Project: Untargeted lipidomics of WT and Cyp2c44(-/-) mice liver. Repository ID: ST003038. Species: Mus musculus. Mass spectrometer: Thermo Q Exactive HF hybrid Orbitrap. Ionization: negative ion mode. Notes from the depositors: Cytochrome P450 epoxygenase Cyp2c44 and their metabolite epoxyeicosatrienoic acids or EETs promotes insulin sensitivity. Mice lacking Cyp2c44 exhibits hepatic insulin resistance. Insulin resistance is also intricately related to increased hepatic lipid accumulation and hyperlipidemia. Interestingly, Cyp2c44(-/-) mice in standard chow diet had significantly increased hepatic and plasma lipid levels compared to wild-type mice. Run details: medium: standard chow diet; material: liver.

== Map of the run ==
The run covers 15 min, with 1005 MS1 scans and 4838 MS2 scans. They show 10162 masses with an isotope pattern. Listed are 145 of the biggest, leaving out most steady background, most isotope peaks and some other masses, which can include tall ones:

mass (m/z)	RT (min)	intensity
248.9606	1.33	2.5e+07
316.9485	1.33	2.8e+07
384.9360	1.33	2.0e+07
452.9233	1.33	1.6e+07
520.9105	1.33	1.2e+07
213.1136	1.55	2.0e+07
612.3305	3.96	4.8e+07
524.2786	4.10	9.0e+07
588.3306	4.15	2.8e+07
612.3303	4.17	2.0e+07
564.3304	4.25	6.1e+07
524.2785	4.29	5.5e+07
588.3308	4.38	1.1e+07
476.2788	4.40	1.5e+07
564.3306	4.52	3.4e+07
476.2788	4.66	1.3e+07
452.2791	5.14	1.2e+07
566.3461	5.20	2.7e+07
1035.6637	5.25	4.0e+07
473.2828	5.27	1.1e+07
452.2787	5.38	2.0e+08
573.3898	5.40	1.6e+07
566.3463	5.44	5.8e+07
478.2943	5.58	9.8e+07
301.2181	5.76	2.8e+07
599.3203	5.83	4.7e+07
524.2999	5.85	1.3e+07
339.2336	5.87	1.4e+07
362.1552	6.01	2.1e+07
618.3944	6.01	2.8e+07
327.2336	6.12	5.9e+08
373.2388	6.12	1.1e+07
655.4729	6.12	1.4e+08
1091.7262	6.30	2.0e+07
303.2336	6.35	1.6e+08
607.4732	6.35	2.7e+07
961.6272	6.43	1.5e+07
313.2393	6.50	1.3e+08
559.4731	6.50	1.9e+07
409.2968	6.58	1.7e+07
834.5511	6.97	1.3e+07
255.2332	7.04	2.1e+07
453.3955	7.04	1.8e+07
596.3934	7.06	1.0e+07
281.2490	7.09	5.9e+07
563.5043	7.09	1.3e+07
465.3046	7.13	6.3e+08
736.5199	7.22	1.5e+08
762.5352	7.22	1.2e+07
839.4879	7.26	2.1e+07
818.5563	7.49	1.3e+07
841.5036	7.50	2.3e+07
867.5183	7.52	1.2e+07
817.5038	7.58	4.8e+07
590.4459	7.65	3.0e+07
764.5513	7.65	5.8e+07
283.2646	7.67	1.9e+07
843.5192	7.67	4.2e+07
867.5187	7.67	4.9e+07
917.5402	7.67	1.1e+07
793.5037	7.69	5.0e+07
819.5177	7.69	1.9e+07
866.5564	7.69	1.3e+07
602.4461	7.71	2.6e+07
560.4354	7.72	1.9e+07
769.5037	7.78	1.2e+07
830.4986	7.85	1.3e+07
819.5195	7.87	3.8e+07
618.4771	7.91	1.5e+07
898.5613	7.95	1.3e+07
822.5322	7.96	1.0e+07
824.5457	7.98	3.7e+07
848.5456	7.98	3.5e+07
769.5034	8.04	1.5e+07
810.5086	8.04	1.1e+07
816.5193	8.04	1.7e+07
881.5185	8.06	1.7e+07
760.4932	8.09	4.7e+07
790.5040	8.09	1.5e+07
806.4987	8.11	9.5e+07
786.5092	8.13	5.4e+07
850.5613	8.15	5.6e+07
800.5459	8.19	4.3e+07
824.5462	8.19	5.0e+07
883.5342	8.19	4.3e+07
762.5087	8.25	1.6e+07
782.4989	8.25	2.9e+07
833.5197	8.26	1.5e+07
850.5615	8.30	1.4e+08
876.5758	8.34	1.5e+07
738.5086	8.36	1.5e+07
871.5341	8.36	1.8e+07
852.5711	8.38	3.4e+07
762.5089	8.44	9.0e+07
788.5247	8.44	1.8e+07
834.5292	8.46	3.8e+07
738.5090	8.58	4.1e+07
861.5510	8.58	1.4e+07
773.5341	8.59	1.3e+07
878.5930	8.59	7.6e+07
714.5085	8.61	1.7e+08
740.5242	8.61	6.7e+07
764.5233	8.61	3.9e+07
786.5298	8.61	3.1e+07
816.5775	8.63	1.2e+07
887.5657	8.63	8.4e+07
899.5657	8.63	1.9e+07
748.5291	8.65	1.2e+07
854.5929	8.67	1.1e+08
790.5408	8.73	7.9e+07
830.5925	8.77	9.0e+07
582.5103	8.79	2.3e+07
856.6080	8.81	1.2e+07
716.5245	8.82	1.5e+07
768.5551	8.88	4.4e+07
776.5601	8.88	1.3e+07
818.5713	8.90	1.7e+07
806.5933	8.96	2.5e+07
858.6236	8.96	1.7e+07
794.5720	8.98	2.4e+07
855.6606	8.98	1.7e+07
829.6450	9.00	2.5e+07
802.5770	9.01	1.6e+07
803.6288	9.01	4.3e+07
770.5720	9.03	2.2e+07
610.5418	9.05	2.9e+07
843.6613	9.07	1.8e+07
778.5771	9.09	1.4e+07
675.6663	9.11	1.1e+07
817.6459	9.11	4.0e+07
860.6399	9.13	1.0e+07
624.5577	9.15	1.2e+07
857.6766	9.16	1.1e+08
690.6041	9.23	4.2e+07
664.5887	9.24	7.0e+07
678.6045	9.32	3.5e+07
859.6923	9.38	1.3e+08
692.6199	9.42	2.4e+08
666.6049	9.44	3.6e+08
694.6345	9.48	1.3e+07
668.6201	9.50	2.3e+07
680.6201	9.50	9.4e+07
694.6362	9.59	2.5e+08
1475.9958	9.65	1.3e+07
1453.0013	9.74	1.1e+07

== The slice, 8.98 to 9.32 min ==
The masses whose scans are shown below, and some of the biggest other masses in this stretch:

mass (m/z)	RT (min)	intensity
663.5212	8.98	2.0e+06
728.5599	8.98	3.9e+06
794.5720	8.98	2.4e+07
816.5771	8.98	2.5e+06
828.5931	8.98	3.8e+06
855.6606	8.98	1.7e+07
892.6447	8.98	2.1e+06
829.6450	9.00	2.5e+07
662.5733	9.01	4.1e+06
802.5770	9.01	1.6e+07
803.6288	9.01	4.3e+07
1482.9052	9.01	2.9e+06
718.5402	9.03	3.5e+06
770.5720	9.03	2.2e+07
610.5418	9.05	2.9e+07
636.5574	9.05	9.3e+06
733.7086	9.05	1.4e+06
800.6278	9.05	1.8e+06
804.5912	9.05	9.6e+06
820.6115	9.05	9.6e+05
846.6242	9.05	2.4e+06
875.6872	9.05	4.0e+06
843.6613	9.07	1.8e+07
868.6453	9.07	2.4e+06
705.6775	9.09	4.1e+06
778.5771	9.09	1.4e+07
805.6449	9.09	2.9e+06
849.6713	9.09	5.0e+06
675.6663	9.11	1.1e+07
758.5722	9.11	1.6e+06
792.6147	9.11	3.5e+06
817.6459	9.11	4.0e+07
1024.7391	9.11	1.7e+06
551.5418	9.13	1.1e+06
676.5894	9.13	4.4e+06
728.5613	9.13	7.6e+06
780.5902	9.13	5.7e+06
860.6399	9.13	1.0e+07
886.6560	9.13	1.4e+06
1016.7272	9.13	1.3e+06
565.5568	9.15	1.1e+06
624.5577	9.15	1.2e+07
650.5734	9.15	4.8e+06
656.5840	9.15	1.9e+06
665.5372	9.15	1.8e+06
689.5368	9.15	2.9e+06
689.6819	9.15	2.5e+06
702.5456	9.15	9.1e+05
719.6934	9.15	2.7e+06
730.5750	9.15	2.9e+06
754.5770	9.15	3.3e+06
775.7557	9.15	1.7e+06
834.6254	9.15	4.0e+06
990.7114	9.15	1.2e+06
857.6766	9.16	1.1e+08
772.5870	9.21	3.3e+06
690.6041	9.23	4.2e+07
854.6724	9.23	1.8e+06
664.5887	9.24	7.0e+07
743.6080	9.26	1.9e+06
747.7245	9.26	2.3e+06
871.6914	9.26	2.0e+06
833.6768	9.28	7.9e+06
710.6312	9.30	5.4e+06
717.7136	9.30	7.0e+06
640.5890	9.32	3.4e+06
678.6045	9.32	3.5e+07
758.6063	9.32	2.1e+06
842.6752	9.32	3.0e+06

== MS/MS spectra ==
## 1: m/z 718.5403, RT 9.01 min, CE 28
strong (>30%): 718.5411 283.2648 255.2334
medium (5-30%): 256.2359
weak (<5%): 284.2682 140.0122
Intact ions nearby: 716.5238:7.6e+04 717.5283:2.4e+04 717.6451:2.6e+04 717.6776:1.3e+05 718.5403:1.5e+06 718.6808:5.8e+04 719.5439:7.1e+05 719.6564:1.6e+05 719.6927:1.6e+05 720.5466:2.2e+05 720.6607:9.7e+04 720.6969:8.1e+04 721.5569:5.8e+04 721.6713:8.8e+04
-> phosphatidylethanolamine; PE 16:0_18:0; C39H78NO8P; [M-H]-. Branching and the place of the chain on the backbone are not determined.

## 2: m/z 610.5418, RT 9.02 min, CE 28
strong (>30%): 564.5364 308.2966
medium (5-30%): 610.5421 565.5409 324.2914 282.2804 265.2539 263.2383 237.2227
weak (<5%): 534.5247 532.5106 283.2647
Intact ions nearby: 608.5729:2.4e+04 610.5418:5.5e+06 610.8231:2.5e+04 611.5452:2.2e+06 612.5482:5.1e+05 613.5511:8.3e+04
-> Composition C37H72NO5-; not identified further. Confidence 1.00. Class: Sphingolipids.

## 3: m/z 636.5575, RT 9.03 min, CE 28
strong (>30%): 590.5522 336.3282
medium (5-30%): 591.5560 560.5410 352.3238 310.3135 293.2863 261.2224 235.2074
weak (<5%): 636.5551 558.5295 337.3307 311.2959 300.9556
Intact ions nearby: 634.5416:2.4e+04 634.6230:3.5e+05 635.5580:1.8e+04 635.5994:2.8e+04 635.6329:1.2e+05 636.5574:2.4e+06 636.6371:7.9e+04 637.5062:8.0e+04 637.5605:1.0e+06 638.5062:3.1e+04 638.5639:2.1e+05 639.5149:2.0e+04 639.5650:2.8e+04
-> Composition C39H74NO5-; not identified further. Confidence 1.00. Class: Fatty Acyls.

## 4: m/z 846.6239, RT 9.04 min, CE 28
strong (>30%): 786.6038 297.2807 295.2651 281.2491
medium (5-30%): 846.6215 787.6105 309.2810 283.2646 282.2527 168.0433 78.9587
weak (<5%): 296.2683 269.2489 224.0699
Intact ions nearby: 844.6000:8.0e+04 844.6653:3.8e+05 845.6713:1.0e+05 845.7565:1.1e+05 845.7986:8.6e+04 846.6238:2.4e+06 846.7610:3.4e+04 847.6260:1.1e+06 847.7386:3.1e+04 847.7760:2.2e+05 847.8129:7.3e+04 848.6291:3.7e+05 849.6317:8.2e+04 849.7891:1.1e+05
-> Level 3: PC 37:1 | C45H88NO8P | [M+HCOO]-. Sum composition; the individual chains are not resolved.

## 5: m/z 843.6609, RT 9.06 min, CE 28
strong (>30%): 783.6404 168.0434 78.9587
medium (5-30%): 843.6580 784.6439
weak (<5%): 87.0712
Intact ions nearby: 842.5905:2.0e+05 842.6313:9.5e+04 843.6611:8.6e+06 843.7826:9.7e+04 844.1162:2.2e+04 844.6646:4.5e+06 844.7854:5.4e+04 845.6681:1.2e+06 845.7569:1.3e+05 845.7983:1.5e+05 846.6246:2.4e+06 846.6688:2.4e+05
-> Lipid: SM 41:2;O2 (C46H91N2O6P, [M+HCOO]-). Only the total of carbons and double bonds is known.

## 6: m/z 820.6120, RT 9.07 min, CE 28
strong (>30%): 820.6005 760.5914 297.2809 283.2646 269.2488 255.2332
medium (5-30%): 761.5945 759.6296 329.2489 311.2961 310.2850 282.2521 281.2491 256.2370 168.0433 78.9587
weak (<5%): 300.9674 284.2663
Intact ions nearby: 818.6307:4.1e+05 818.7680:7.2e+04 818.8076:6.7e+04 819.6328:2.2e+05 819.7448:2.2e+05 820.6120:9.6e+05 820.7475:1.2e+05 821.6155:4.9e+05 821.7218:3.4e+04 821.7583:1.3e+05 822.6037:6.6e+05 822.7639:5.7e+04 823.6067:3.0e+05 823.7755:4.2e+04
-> Fragment formulas: 283.2646 C18H35O2-, 269.2488 C17H33O2-, 255.2332 C16H31O2-. Lipid: PC 35:0 (C43H86NO8P, [M+HCOO]-).

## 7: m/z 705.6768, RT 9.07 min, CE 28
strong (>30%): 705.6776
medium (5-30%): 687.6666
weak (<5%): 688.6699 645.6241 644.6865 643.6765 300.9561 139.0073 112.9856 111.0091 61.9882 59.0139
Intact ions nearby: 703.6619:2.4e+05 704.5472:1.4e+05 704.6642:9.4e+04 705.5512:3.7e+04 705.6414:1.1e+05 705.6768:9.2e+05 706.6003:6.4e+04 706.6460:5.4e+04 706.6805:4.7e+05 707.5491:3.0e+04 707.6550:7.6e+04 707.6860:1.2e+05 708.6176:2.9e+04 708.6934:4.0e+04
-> Ion C46H89O4-, likely [M-H]- of C46H90O4; structure open. Confidence 0.93. Class: Fatty Acyls.

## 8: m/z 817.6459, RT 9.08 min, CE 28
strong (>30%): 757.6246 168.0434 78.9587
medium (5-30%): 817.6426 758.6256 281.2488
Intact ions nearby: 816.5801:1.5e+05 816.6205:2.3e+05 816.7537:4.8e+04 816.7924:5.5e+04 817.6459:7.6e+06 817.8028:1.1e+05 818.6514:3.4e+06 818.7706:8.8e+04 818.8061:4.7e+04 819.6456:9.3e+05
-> Level 3: SM 39:1;O2 | C44H89N2O6P | [M+HCOO]-. Sum composition; the individual chains are not resolved.

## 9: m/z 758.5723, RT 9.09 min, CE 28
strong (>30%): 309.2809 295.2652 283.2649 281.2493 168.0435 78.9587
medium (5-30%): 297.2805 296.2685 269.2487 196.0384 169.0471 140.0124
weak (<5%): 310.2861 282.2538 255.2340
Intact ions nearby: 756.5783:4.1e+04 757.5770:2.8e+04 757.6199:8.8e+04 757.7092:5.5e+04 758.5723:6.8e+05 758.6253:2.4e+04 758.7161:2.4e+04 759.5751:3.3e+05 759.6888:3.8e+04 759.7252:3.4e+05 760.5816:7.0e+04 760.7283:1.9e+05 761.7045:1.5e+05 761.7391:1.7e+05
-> Fragments are those of a phosphatidylethanolamine. Mass fits PE 37:1, C42H82NO8P, as [M-H]-. Sum composition; the individual chains are not resolved.

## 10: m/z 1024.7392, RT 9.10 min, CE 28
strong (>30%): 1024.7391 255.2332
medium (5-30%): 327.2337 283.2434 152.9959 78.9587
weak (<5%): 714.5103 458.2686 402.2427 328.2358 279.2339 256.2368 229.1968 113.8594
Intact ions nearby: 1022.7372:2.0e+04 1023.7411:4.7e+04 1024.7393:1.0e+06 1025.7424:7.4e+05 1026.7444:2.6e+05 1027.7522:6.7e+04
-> Ion C61H103NO9P-, likely [M-H]- of C61H104NO9P; structure open. Confidence 0.97. Class: Glycerophospholipids.
Possible structures for C61H104NO9P [M-H]- (probability):
- CCC=CCC=CCC=CCC=CCC=CCC=CCCC(=O)OC(COC(=O)CCCCCCCCCCCCCCC)COP(=O)(O)OCCNC(=O)CCCCCCCC=CCC=CCCCCC (44%)
- CCC=CCC=CCC=CCC=CCC=CCC=CCCC(=O)OCC(COP(=O)(O)OCCNC(=O)CCCCCCCC=CCC=CCCCCC)OC(=O)CCCCCCCCCCCCCCC (21%)
- other (35%)

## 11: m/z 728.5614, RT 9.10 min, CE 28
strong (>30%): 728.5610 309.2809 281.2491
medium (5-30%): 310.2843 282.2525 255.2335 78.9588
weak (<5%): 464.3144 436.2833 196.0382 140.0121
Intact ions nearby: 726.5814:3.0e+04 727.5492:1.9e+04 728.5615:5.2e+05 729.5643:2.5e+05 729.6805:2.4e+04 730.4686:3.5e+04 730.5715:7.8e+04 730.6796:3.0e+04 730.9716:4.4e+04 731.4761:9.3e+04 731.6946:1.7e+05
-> Peaks explained: 309.2809 C20H37O2-, 281.2491 C18H33O2-. Lipid PE O-36:2 (C41H80NO7P, [M-H]-); chains and positions are not fixed. Confidence 0.97.

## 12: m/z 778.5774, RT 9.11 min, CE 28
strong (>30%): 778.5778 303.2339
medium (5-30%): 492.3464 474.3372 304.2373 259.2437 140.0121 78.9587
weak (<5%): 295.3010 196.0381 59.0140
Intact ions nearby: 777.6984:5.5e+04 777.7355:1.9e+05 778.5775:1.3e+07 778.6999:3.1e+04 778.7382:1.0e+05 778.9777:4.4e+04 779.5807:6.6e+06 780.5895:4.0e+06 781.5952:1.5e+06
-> Ion C45H81NO7P-, likely [M-H]- of C45H82NO7P; structure open. Confidence 0.99. Class: Glycerophospholipids.

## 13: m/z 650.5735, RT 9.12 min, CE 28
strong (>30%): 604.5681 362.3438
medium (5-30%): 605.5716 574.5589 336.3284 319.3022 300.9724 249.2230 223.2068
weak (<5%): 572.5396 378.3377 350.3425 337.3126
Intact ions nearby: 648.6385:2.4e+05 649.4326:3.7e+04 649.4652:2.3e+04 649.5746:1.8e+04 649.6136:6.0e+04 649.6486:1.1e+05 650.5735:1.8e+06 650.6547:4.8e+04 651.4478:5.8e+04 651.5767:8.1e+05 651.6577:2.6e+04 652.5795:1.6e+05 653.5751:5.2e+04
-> Fragment formulas: 604.5681 C39H74NO3-, 362.3438 C24H44NO-, 319.3022 C22H39O-, 223.2068 C15H27O-. Composition C40H76NO5-; not identified further. Confidence 1.00. Class: Sphingolipids.

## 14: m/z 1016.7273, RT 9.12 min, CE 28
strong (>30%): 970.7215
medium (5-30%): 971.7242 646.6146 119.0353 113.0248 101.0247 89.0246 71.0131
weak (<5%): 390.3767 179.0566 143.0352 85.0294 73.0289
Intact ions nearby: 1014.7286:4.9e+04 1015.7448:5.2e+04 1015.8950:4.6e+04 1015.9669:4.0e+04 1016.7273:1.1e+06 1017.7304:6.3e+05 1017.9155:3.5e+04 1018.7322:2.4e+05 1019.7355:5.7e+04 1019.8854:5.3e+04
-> Composition C55H102NO15-; not identified further. Confidence 0.95. Class: Sphingolipids.

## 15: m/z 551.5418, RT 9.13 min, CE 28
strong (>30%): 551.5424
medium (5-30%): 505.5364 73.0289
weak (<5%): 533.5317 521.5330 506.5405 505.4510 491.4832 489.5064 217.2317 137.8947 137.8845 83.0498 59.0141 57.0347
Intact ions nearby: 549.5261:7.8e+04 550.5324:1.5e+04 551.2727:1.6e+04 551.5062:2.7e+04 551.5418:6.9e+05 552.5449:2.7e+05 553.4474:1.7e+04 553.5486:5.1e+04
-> Fragment formulas: 505.5364 C35H69O-, 73.0289 C3H5O2-, 59.0141 C2H3O2-. Composition C36H71O3-; not identified further. Confidence 0.99. Class: Fatty Acyls.

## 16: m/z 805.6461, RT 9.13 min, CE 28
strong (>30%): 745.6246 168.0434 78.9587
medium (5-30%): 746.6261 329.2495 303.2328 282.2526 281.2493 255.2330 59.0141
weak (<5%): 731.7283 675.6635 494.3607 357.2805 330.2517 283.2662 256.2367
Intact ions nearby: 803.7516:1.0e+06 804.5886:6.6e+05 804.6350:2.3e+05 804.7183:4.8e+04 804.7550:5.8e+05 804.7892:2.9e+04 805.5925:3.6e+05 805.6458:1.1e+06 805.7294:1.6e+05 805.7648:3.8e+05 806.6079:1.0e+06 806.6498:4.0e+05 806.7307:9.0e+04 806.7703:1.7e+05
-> Peaks explained: 745.6246 C42H86N2O6P-, 329.2495 C22H33O2-, 281.2493 C18H33O2-, 255.2330 C16H31O2-, 168.0434 C4H11NO4P-, 78.9587 O3P-. sphingomyelin; SM 38:0;O2; C43H89N2O6P; [M+HCOO]-. Only the total of carbons and double bonds is known.

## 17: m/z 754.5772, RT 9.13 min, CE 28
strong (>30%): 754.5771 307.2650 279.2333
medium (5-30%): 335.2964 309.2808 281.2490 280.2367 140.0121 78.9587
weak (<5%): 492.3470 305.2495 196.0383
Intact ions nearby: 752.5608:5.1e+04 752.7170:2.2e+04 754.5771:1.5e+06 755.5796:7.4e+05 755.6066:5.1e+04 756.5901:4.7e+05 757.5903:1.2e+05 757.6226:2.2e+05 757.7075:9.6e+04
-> Ion C43H81NO7P-, likely [M-H]- of C43H82NO7P; structure open. Confidence 0.96. Class: Glycerophospholipids.

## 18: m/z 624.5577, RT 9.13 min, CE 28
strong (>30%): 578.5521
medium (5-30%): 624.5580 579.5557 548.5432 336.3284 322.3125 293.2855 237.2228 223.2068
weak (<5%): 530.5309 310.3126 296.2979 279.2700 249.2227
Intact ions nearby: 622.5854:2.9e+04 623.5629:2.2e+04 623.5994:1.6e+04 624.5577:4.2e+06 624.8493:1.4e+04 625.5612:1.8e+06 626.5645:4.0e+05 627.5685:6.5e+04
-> Composition C38H74NO5-; not identified further. Confidence 1.00. Class: Sphingolipids.

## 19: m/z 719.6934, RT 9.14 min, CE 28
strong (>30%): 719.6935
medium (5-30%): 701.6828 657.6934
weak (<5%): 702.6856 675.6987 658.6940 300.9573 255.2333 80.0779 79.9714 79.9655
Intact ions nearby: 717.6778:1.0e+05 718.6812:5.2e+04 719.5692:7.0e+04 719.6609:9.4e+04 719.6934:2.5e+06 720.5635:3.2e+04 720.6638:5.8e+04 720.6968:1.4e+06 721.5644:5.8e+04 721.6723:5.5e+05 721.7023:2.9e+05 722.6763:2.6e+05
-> Ion C47H91O4-, likely [M-H]- of C47H92O4; structure open. Confidence 0.96. Class: Fatty Acyls.
Possible structures for C47H92O4 [M-H]- (probability):
- heptatetracontanedioic acid, O=C(O)CCCCCCCCCCCCCCCCCCCCCCCCCCCCCCCCCCCCCCCCCCCCCC(=O)O (14%)
- 2,2-bis(18-methylnonadecyl)heptanedioic acid, CC(C)CCCCCCCCCCCCCCCCCC(CCCCCCCCCCCCCCCCCC(C)C)(CCCCC(=O)O)C(=O)O (8%)
- other (78%)

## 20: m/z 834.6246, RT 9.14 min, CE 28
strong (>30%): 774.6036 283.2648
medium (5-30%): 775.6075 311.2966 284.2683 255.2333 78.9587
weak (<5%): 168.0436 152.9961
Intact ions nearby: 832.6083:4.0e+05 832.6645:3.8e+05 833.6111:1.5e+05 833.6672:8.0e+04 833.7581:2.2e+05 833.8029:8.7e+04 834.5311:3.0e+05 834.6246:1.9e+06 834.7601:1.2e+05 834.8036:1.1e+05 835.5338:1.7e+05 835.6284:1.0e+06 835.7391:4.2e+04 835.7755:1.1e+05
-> Lipid: PC 18:0_18:0 (C44H88NO8P, [M+HCOO]-).

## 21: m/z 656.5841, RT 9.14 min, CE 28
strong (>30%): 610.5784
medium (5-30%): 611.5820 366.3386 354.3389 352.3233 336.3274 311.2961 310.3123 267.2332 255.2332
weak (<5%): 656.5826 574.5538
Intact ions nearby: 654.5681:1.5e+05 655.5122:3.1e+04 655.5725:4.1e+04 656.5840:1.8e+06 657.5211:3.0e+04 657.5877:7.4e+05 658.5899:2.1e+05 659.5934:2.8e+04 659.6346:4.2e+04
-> Fragments: 610.5784 C38H76NO4-, 366.3386 C23H44NO2-, 354.3389 C22H44NO2-, 267.2332 C17H31O2-. Composition C39H78NO6-; not identified further. Confidence 1.00. Class: Sphingolipids.

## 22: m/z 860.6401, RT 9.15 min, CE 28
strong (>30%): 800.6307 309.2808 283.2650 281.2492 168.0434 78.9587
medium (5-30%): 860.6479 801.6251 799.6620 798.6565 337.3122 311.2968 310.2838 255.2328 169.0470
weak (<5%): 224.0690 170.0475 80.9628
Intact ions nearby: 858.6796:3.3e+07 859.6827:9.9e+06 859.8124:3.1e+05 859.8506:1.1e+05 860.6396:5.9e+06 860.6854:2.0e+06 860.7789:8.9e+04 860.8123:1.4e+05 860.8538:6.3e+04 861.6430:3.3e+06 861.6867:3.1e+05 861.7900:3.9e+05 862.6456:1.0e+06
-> Composition C47H91NO10P-; not identified further. Confidence 0.97. Class: Glycerophospholipids.

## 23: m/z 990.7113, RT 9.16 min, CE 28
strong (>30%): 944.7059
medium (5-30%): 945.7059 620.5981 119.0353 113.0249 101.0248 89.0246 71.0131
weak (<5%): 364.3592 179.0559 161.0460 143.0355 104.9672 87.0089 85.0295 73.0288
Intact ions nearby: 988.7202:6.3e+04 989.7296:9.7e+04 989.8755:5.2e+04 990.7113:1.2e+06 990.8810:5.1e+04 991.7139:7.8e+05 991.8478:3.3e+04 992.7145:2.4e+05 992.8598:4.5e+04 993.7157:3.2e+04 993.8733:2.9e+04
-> Assigned product ions: 944.7059 C52H98NO13-, 71.0131 C3H3O2-. Composition C53H100NO15-; not identified further. Confidence 0.97. Class: Sphingolipids.

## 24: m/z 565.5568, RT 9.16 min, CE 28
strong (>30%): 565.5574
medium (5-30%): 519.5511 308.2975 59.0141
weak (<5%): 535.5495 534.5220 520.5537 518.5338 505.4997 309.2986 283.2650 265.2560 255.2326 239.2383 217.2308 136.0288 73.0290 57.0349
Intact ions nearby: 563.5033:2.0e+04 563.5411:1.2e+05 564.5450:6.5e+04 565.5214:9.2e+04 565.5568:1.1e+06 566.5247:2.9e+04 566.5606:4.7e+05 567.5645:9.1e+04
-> Peaks explained: 519.5511 C36H71O-, 505.4997 C34H65O2-, 283.2650 C18H35O2-, 239.2383 C16H31O-, 73.0290 C3H5O2-, 59.0141 C2H3O2-. Composition C37H73O3-; not identified further. Confidence 0.94.

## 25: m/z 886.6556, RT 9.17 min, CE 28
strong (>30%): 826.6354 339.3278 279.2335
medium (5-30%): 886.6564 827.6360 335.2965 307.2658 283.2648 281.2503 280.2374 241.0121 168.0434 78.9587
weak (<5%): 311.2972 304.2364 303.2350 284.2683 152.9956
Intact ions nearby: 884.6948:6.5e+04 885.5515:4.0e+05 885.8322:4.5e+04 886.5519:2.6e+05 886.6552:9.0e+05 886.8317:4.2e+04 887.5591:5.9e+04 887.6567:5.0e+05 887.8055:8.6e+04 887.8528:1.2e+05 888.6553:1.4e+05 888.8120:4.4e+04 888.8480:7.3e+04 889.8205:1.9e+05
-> Fragments are those of a phosphatidylcholine. Mass fits PC 18:2_22:0, C48H92NO8P, as [M+HCOO]-.

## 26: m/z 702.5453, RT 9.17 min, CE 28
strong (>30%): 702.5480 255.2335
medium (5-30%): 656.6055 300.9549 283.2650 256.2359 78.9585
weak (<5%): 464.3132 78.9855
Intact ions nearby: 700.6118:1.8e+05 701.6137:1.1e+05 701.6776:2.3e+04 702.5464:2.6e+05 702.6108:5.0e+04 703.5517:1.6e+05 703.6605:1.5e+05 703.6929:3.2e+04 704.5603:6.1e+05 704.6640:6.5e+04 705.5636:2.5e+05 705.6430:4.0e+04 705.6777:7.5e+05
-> Composition C39H77NO7P-; not identified further. Confidence 0.99. Class: Glycerophospholipids.

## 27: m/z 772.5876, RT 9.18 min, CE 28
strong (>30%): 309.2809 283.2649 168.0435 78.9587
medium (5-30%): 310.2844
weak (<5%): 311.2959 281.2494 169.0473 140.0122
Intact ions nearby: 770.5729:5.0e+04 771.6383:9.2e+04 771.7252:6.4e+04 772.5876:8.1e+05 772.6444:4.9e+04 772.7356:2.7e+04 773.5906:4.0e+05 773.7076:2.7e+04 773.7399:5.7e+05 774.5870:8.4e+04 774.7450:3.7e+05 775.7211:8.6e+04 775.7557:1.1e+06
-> The fragments point to phosphatidylethanolamine: PE 18:0_20:1, C43H84NO8P, [M-H]-.

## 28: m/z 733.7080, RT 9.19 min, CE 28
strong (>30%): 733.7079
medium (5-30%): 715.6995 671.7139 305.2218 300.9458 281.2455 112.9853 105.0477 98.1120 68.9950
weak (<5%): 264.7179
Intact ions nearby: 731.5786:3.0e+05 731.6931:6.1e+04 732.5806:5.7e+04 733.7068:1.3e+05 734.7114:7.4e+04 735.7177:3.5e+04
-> Losses from the precursor: H2O to 715.6995. Composition C48H93O4-; not identified further. This scan alone may not settle the call.

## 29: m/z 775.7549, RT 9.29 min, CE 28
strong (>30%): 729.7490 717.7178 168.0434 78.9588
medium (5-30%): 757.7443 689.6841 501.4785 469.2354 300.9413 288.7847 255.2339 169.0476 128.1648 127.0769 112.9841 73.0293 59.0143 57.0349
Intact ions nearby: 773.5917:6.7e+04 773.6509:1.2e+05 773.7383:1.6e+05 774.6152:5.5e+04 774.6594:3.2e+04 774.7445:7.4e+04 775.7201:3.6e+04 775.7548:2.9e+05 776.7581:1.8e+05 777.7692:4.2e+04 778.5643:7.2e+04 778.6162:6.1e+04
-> Losses from the precursor: H2O to 757.7443, CH2O2 to 729.7490. Tentative composition C51H99O4-. This scan alone may not settle the call.

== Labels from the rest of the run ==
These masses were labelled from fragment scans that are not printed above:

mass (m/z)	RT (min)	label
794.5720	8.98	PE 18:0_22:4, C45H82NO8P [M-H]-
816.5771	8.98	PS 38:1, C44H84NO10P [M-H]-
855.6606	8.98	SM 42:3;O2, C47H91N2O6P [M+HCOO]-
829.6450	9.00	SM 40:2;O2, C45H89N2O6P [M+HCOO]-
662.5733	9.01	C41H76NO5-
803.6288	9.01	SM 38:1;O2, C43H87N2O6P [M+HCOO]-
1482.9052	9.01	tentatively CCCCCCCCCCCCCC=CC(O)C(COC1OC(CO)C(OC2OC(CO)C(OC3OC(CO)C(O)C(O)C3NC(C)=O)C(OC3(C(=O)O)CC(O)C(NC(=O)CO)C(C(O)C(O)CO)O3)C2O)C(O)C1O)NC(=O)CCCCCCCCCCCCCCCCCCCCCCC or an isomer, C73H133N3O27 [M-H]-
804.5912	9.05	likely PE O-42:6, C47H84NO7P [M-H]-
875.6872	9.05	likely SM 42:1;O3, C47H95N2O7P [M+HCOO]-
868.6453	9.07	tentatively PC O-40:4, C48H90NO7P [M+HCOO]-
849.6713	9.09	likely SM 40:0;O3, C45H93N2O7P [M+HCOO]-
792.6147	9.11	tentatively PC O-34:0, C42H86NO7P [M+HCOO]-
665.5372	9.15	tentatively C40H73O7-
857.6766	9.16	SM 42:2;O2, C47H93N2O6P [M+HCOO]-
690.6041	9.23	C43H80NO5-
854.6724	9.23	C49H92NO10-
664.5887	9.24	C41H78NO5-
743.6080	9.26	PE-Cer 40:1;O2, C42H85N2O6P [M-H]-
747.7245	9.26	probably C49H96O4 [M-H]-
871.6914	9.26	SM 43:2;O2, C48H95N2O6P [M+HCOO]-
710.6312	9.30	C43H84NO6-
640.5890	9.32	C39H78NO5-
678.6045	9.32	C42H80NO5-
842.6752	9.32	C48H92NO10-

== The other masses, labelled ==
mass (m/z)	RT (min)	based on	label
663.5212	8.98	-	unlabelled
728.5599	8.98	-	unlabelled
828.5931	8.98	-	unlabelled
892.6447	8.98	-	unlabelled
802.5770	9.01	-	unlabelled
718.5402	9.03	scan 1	PE 16:0_18:0, C39H78NO8P [M-H]-
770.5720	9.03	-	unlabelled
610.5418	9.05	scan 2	C37H72NO5-
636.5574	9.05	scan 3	C39H74NO5-
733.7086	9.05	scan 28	probably C48H93O4-
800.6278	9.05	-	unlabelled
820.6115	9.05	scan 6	PC 35:0, C43H86NO8P [M+HCOO]-
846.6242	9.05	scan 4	PC 37:1, C45H88NO8P [M+HCOO]-
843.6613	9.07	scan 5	SM 41:2;O2, C46H91N2O6P [M+HCOO]-
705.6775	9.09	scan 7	probably C46H90O4 [M-H]-
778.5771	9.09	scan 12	probably C45H82NO7P [M-H]-
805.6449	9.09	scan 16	SM 38:0;O2, C43H89N2O6P [M+HCOO]-
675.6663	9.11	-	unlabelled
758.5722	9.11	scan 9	PE 37:1, C42H82NO8P [M-H]-
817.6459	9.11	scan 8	SM 39:1;O2, C44H89N2O6P [M+HCOO]-
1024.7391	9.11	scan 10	probably C61H104NO9P [M-H]-
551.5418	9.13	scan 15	C36H71O3-
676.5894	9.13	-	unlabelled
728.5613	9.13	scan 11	PE O-36:2, C41H80NO7P [M-H]-
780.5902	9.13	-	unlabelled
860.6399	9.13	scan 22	C47H91NO10P-
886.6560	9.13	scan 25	PC 18:2_22:0, C48H92NO8P [M+HCOO]-
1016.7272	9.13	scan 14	C55H102NO15-
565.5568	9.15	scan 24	C37H73O3-
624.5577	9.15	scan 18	C38H74NO5-
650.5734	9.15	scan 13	C40H76NO5-
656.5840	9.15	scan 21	C39H78NO6-
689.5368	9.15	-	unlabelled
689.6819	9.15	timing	probably an in-source fragment of the molecule that gives 775.7557 (tentatively C51H99O4-)
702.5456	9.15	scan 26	C39H77NO7P-
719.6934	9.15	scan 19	probably C47H92O4 [M-H]-
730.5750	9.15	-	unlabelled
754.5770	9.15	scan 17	probably C43H82NO7P [M-H]-
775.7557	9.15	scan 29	tentatively C51H99O4-
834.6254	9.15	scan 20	PC 18:0_18:0, C44H88NO8P [M+HCOO]-
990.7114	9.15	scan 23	C53H100NO15-
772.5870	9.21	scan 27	PE 18:0_20:1, C43H84NO8P [M-H]-
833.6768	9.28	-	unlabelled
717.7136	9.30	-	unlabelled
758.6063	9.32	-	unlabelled